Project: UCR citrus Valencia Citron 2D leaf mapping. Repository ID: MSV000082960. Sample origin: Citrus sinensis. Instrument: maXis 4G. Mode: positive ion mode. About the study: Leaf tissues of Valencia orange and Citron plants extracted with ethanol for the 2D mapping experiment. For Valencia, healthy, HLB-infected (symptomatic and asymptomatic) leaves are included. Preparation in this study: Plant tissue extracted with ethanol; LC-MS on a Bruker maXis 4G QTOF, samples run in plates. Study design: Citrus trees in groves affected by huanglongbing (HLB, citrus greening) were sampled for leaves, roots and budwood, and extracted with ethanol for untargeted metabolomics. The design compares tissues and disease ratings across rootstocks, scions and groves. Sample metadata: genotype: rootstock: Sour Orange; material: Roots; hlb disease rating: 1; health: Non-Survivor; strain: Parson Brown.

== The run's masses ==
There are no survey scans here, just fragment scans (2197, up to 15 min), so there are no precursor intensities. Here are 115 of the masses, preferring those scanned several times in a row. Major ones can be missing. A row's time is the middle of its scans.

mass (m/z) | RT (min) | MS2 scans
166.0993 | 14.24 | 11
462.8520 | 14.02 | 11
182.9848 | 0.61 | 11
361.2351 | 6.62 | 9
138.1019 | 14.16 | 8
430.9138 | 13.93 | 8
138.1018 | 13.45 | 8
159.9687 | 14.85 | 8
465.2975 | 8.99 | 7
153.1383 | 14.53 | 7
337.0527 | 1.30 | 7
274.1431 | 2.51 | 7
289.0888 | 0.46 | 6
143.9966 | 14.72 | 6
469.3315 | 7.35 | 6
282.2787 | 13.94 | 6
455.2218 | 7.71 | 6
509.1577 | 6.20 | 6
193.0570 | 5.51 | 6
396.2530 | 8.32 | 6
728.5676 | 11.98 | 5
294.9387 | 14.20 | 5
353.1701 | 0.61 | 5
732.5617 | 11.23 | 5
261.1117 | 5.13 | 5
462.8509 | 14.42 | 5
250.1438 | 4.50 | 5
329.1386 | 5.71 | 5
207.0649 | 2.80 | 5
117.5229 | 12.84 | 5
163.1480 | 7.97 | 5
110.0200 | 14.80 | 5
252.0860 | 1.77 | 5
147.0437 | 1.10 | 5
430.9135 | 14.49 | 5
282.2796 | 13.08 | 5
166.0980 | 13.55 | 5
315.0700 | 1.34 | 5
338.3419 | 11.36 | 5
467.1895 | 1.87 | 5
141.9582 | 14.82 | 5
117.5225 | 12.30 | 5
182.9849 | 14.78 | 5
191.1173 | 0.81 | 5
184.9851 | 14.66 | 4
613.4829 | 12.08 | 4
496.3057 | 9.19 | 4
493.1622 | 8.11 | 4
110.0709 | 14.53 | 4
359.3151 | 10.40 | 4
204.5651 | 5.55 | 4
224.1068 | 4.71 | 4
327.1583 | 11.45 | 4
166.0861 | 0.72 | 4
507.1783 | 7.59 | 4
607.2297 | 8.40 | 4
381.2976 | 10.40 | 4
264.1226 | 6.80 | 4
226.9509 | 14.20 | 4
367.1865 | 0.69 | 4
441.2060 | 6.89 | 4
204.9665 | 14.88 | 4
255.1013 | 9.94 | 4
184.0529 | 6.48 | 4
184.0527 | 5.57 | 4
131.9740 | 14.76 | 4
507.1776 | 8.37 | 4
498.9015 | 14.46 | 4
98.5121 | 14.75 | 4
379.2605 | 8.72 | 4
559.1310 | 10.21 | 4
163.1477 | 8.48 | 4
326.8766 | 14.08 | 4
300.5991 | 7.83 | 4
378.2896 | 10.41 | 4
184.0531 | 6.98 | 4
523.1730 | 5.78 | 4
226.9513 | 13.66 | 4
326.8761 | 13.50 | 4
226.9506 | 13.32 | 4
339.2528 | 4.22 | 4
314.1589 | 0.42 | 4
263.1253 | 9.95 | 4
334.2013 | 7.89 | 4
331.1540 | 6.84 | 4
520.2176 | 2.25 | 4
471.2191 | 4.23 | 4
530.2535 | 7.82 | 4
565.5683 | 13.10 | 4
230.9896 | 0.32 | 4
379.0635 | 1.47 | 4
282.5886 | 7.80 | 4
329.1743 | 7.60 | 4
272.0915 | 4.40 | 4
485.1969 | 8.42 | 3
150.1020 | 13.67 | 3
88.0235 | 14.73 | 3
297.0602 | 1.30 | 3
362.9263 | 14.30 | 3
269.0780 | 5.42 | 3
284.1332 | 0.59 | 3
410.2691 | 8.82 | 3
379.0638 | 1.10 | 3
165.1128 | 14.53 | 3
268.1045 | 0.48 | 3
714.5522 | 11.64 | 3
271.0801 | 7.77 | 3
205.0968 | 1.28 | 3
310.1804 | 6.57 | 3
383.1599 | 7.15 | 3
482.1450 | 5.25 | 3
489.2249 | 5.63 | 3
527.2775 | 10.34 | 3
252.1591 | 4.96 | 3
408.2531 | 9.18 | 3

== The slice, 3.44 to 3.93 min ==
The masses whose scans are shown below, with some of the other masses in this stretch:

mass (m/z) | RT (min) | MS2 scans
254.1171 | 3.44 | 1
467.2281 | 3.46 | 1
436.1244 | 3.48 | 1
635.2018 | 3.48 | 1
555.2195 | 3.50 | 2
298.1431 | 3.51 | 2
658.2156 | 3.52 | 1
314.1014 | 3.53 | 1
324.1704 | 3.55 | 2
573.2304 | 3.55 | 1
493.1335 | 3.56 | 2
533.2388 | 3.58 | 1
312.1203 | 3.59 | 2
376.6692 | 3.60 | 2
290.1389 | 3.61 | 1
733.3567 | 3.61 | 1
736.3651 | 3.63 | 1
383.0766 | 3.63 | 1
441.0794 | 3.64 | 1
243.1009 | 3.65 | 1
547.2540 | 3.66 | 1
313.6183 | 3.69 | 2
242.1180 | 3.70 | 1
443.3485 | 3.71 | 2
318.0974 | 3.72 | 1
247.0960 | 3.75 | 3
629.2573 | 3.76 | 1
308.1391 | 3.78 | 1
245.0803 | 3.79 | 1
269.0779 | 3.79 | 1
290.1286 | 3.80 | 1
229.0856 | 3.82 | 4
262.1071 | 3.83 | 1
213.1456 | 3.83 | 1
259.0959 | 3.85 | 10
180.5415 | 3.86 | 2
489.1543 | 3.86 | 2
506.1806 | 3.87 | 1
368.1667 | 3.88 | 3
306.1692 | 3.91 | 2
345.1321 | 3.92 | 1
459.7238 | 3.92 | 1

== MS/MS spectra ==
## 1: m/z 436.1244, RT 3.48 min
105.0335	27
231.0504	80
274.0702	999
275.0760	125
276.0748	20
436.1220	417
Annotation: Peaks explained: 274.0702 C14H12NO5+, 231.0504 C9H11O7+. C20H22NO10+; most likely C20H21NO10 as [M+H]+. No structure assigned.

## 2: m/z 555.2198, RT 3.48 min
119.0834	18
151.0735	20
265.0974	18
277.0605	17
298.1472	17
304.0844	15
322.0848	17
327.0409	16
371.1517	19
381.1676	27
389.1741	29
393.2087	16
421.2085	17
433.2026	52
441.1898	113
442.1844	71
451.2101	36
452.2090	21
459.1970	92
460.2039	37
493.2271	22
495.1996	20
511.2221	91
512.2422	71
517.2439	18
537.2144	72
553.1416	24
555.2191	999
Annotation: Losses from the precursor: C2H4O2 to 495.1996. Fragments: 371.1517 C21H23O6+, 151.0735 C7H12NaO2+. Best ion formula, uncertain: C28H36NaO10+.

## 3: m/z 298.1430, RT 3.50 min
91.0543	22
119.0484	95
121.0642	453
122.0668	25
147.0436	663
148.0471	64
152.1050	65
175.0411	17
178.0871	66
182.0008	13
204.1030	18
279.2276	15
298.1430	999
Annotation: Fragments: 147.0436 C9H7O2+, 121.0642 C8H9O+. Ion formula C18H20NO3+; adduct and structure open.

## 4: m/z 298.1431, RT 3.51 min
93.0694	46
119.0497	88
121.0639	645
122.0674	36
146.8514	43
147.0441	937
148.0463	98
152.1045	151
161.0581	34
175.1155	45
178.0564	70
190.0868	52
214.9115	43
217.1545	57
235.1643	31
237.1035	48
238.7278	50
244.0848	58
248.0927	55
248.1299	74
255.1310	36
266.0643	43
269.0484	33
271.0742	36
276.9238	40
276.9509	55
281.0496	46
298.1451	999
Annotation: Ion formula C18H20NO3+; adduct and structure open. A better scan would help confirm this.

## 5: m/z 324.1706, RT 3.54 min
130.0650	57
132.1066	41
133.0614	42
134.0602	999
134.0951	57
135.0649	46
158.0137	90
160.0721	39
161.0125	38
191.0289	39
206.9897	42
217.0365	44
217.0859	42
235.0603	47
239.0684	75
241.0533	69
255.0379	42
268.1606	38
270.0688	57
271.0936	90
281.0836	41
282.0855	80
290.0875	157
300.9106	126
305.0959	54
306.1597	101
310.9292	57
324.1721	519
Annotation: Losses from the precursor: H2O to 306.1597. Assigned ions: 306.1597 C19H20N3O+, 134.0602 C8H8NO+. C19H22N3O2+; most likely C19H21N3O2 as [M+H]+. No structure assigned.

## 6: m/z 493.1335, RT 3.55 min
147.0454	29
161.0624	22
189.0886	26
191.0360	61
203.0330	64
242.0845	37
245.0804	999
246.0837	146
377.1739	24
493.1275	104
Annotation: Fragment formulas: 245.0804 C14H13O4+, 203.0330 C11H7O4+. Best ion formula, uncertain: C23H25O12+.

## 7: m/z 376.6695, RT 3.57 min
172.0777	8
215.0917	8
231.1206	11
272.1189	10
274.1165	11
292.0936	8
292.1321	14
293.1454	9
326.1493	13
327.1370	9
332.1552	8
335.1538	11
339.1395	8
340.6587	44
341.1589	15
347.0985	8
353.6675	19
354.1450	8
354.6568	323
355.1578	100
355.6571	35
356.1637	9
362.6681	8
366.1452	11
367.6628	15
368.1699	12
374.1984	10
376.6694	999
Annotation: Likely inorganic or metal-containing ion. A better scan would help confirm this.

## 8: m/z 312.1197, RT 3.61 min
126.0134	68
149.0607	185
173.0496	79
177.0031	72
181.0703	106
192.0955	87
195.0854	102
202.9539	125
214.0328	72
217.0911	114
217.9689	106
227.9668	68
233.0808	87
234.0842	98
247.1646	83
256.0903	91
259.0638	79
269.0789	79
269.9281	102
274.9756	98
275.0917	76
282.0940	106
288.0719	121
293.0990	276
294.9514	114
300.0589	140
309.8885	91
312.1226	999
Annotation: Ion formula C16H19NNaO4+; adduct and structure open. This ion alone may not settle the call.

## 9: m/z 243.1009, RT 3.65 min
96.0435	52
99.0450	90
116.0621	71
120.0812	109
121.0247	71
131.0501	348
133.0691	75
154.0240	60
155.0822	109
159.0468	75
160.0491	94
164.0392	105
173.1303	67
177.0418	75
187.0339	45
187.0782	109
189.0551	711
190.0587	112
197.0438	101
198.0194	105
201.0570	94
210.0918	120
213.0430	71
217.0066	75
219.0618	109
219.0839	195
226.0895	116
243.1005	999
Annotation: By mass alone: 120.0812 C8H10N+, 99.0450 C5H7O2+.

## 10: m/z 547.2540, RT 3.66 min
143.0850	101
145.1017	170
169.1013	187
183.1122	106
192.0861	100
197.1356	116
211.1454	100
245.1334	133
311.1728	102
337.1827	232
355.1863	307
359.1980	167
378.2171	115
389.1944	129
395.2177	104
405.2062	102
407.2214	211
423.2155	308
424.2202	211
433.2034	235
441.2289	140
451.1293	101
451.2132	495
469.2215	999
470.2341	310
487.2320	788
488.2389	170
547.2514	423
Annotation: Peaks explained: 487.2320 C27H35O8+, 469.2215 C27H33O7+, 451.2132 C27H31O6+, 423.2155 C26H31O5+. Ion formula C29H39O10+; adduct and structure open.

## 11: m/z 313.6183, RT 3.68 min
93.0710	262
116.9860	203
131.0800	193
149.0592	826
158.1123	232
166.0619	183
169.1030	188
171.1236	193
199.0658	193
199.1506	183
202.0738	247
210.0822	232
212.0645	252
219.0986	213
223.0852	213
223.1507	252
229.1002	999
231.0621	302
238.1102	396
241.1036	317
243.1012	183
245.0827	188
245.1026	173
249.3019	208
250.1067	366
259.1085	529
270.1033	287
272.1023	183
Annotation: By mass alone: 93.0710 C7H9+.

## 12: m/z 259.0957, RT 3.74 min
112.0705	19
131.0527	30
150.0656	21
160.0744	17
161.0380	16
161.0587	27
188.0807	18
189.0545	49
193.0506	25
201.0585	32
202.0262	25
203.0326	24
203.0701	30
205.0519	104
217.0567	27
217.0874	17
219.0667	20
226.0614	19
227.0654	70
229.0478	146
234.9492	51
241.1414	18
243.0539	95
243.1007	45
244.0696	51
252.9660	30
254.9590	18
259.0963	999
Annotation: Losses from the precursor: C4H8 to 203.0326. Assigned product ions: 229.0478 C13H9O4+, 203.0701 C12H11O3+, 189.0545 C11H9O3+, 161.0587 C10H9O2+. Best ion formula, uncertain: C15H15O4+.

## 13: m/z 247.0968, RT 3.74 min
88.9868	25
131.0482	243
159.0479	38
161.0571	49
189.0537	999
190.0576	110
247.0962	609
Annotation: [M+H]+ of C14H14O4; a weak lead is 7-methoxy-8-(3-oxobutyl)chromen-2-one, COc1ccc2ccc(=O)oc2c1CCC(C)=O or something close to it.
Chance of each structure for C14H14O4 [M+H]+:
7-methoxy-8-(3-oxobutyl)chromen-2-one, COc1ccc2ccc(=O)oc2c1CCC(C)=O, p=42%
other, p=58%

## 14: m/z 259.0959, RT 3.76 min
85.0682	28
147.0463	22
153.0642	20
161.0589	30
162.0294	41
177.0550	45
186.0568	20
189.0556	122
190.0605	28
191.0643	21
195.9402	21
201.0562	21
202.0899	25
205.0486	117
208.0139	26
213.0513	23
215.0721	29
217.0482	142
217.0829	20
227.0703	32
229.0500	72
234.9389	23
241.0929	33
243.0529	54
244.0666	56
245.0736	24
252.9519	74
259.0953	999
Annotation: Losses from the precursor: CH4O to 227.0703, C3H6 to 217.0482. Assigned product ions: 217.0482 C12H9O4+, 189.0556 C11H9O3+. C15H15O4+; most likely C15H14O4 as [M+H]+. No structure assigned.

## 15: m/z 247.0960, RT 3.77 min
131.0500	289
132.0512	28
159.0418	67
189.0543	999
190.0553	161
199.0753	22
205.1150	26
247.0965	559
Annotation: [M+H]+ of C14H14O4; a weak lead is 7-methoxy-8-(3-oxobutyl)chromen-2-one, COc1ccc2ccc(=O)oc2c1CCC(C)=O or something close to it.
Chance of each structure for C14H14O4 [M+H]+:
7-methoxy-8-(3-oxobutyl)chromen-2-one, COc1ccc2ccc(=O)oc2c1CCC(C)=O, p=42%
other, p=58%

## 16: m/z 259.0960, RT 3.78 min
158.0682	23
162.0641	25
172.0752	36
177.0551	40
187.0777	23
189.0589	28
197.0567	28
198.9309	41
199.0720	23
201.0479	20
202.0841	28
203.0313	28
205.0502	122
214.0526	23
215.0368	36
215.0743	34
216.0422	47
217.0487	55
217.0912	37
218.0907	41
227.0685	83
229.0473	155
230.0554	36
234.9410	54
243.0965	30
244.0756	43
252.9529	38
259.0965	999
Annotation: Losses from the precursor: CH4O to 227.0685, C3H6 to 217.0487. Assigned product ions: 229.0473 C13H9O4+, 227.0685 C14H11O3+, 217.0487 C12H9O4+, 205.0502 C11H9O4+. Best ion formula, uncertain: C15H15O4+.

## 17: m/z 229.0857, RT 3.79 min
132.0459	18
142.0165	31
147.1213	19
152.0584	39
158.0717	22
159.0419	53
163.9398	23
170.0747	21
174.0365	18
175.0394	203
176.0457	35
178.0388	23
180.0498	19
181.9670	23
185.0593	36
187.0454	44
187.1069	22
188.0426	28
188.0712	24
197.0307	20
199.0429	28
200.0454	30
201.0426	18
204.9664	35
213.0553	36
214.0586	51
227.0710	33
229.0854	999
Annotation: Fragment formulas: 213.0553 C13H9O3+, 185.0593 C12H9O2+, 175.0394 C10H7O3+. Ion formula C14H13O3+; adduct and structure open.

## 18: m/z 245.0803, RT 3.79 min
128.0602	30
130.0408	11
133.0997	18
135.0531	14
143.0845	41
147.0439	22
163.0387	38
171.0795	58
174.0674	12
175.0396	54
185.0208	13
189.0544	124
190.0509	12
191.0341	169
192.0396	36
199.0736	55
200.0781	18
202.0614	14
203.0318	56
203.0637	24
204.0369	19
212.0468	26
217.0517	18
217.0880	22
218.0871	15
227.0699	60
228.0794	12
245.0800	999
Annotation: Fragment formulas: 227.0699 C14H11O3+, 191.0341 C10H7O4+, 189.0544 C11H9O3+, 171.0795 C12H11O+. Ion formula C14H13O4+; adduct and structure open.

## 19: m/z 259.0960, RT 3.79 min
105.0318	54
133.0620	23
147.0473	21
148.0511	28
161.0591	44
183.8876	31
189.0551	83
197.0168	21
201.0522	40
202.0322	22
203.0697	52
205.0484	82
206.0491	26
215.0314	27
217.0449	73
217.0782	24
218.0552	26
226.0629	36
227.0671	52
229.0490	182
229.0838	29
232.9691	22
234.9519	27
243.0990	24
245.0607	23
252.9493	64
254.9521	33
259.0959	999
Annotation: Losses from the precursor: CH2O to 229.0838. Peaks explained: 229.0838 C14H13O3+, 229.0490 C13H9O4+, 205.0484 C11H9O4+, 203.0697 C12H11O3+, 189.0551 C11H9O3+, 161.0591 C10H9O2+. Ion formula C15H15O4+; adduct and structure open.

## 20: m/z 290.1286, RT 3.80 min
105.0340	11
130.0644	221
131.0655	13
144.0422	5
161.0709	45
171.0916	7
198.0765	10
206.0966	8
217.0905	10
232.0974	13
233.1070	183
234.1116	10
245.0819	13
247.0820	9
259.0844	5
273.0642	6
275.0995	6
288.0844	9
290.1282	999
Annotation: Fragment formulas: 233.1070 C16H13N2+, 130.0644 C9H8N+. C18H16N3O+; most likely C18H15N3O as [M+H]+. No structure assigned.

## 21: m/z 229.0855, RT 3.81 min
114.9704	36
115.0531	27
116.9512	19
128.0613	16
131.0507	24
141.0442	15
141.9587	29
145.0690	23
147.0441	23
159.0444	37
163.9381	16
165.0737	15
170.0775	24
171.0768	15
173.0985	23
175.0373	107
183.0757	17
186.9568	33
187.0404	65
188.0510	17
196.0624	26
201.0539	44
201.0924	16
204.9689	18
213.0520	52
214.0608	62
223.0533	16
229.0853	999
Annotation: Losses from the precursor: C2H4 to 201.0539. Ion formula C14H13O3+; adduct and structure open.

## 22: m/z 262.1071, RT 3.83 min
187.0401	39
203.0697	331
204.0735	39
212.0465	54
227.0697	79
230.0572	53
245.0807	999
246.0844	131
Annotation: Assigned product ions: 245.0807 C14H13O4+, 227.0697 C14H11O3+, 203.0697 C12H11O3+. Ion formula C14H16NO4+; adduct and structure open.

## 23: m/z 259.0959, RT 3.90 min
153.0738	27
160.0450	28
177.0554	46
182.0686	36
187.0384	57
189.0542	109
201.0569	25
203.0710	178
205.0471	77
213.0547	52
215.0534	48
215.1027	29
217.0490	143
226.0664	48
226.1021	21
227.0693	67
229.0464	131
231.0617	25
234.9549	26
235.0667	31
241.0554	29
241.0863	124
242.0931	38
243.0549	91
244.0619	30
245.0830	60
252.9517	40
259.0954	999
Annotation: Losses from the precursor: H2O to 241.0863, CH4O to 227.0693, C3H6 to 217.0490, C2H6O to 213.0547. Fragment formulas: 241.0863 C15H13O3+, 217.0490 C12H9O4+, 203.0710 C12H11O3+, 189.0542 C11H9O3+. C15H15O4+; most likely C15H14O4 as [M+H]+. No structure assigned.

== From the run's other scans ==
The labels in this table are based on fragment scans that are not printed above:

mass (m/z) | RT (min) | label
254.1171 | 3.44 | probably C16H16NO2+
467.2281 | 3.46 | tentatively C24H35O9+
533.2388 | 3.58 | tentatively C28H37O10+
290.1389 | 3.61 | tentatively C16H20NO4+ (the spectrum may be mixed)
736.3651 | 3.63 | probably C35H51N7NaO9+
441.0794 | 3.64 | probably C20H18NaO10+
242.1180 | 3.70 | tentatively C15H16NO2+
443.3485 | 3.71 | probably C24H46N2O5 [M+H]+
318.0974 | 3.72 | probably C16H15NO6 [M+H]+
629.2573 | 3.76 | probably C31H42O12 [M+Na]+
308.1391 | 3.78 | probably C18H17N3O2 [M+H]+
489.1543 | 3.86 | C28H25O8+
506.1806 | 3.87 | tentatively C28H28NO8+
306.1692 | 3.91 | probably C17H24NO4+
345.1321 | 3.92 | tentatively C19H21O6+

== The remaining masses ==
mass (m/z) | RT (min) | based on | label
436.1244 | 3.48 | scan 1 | probably C20H21NO10 [M+H]+
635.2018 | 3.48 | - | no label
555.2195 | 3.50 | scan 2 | tentatively C28H36NaO10+
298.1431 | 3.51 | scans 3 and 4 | C18H20NO3+
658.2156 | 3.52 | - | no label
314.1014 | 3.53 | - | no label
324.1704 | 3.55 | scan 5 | probably C19H21N3O2 [M+H]+
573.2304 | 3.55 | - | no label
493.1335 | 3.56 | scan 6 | tentatively C23H25O12+
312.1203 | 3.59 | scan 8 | probably C16H19NNaO4+
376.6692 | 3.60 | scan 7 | probably an inorganic or metal-containing ion
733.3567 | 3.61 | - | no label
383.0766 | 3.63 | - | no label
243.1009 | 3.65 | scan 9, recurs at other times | no label (perhaps background, or a peak's tail)
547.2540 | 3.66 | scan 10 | C29H39O10+
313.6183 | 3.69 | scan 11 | no label
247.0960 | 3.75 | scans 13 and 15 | tentatively 7-methoxy-8-(3-oxobutyl)chromen-2-one or an isomer, C14H14O4 [M+H]+
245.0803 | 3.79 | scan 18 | C14H13O4+
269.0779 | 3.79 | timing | probably [M+Na]+ of the molecule that gives 247.0960 (tentatively 7-methoxy-8-(3-oxobutyl)chromen-2-one or an isomer)
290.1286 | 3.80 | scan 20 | probably C18H15N3O [M+H]+
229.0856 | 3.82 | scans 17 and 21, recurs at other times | probably C14H13O3+ (perhaps background, or a peak's tail)
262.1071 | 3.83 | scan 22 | C14H16NO4+
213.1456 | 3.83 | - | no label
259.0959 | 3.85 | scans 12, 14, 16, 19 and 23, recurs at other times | probably C15H14O4 [M+H]+ (perhaps background, or a peak's tail)
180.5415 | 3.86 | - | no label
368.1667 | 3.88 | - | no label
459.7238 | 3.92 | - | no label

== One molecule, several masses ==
- At 3.75 min, 2 masses probably come from one molecule, tentatively 7-methoxy-8-(3-oxobutyl)chromen-2-one or an isomer (C14H14O4): 247.0960 [M+H]+ and 269.0779 [M+Na]+.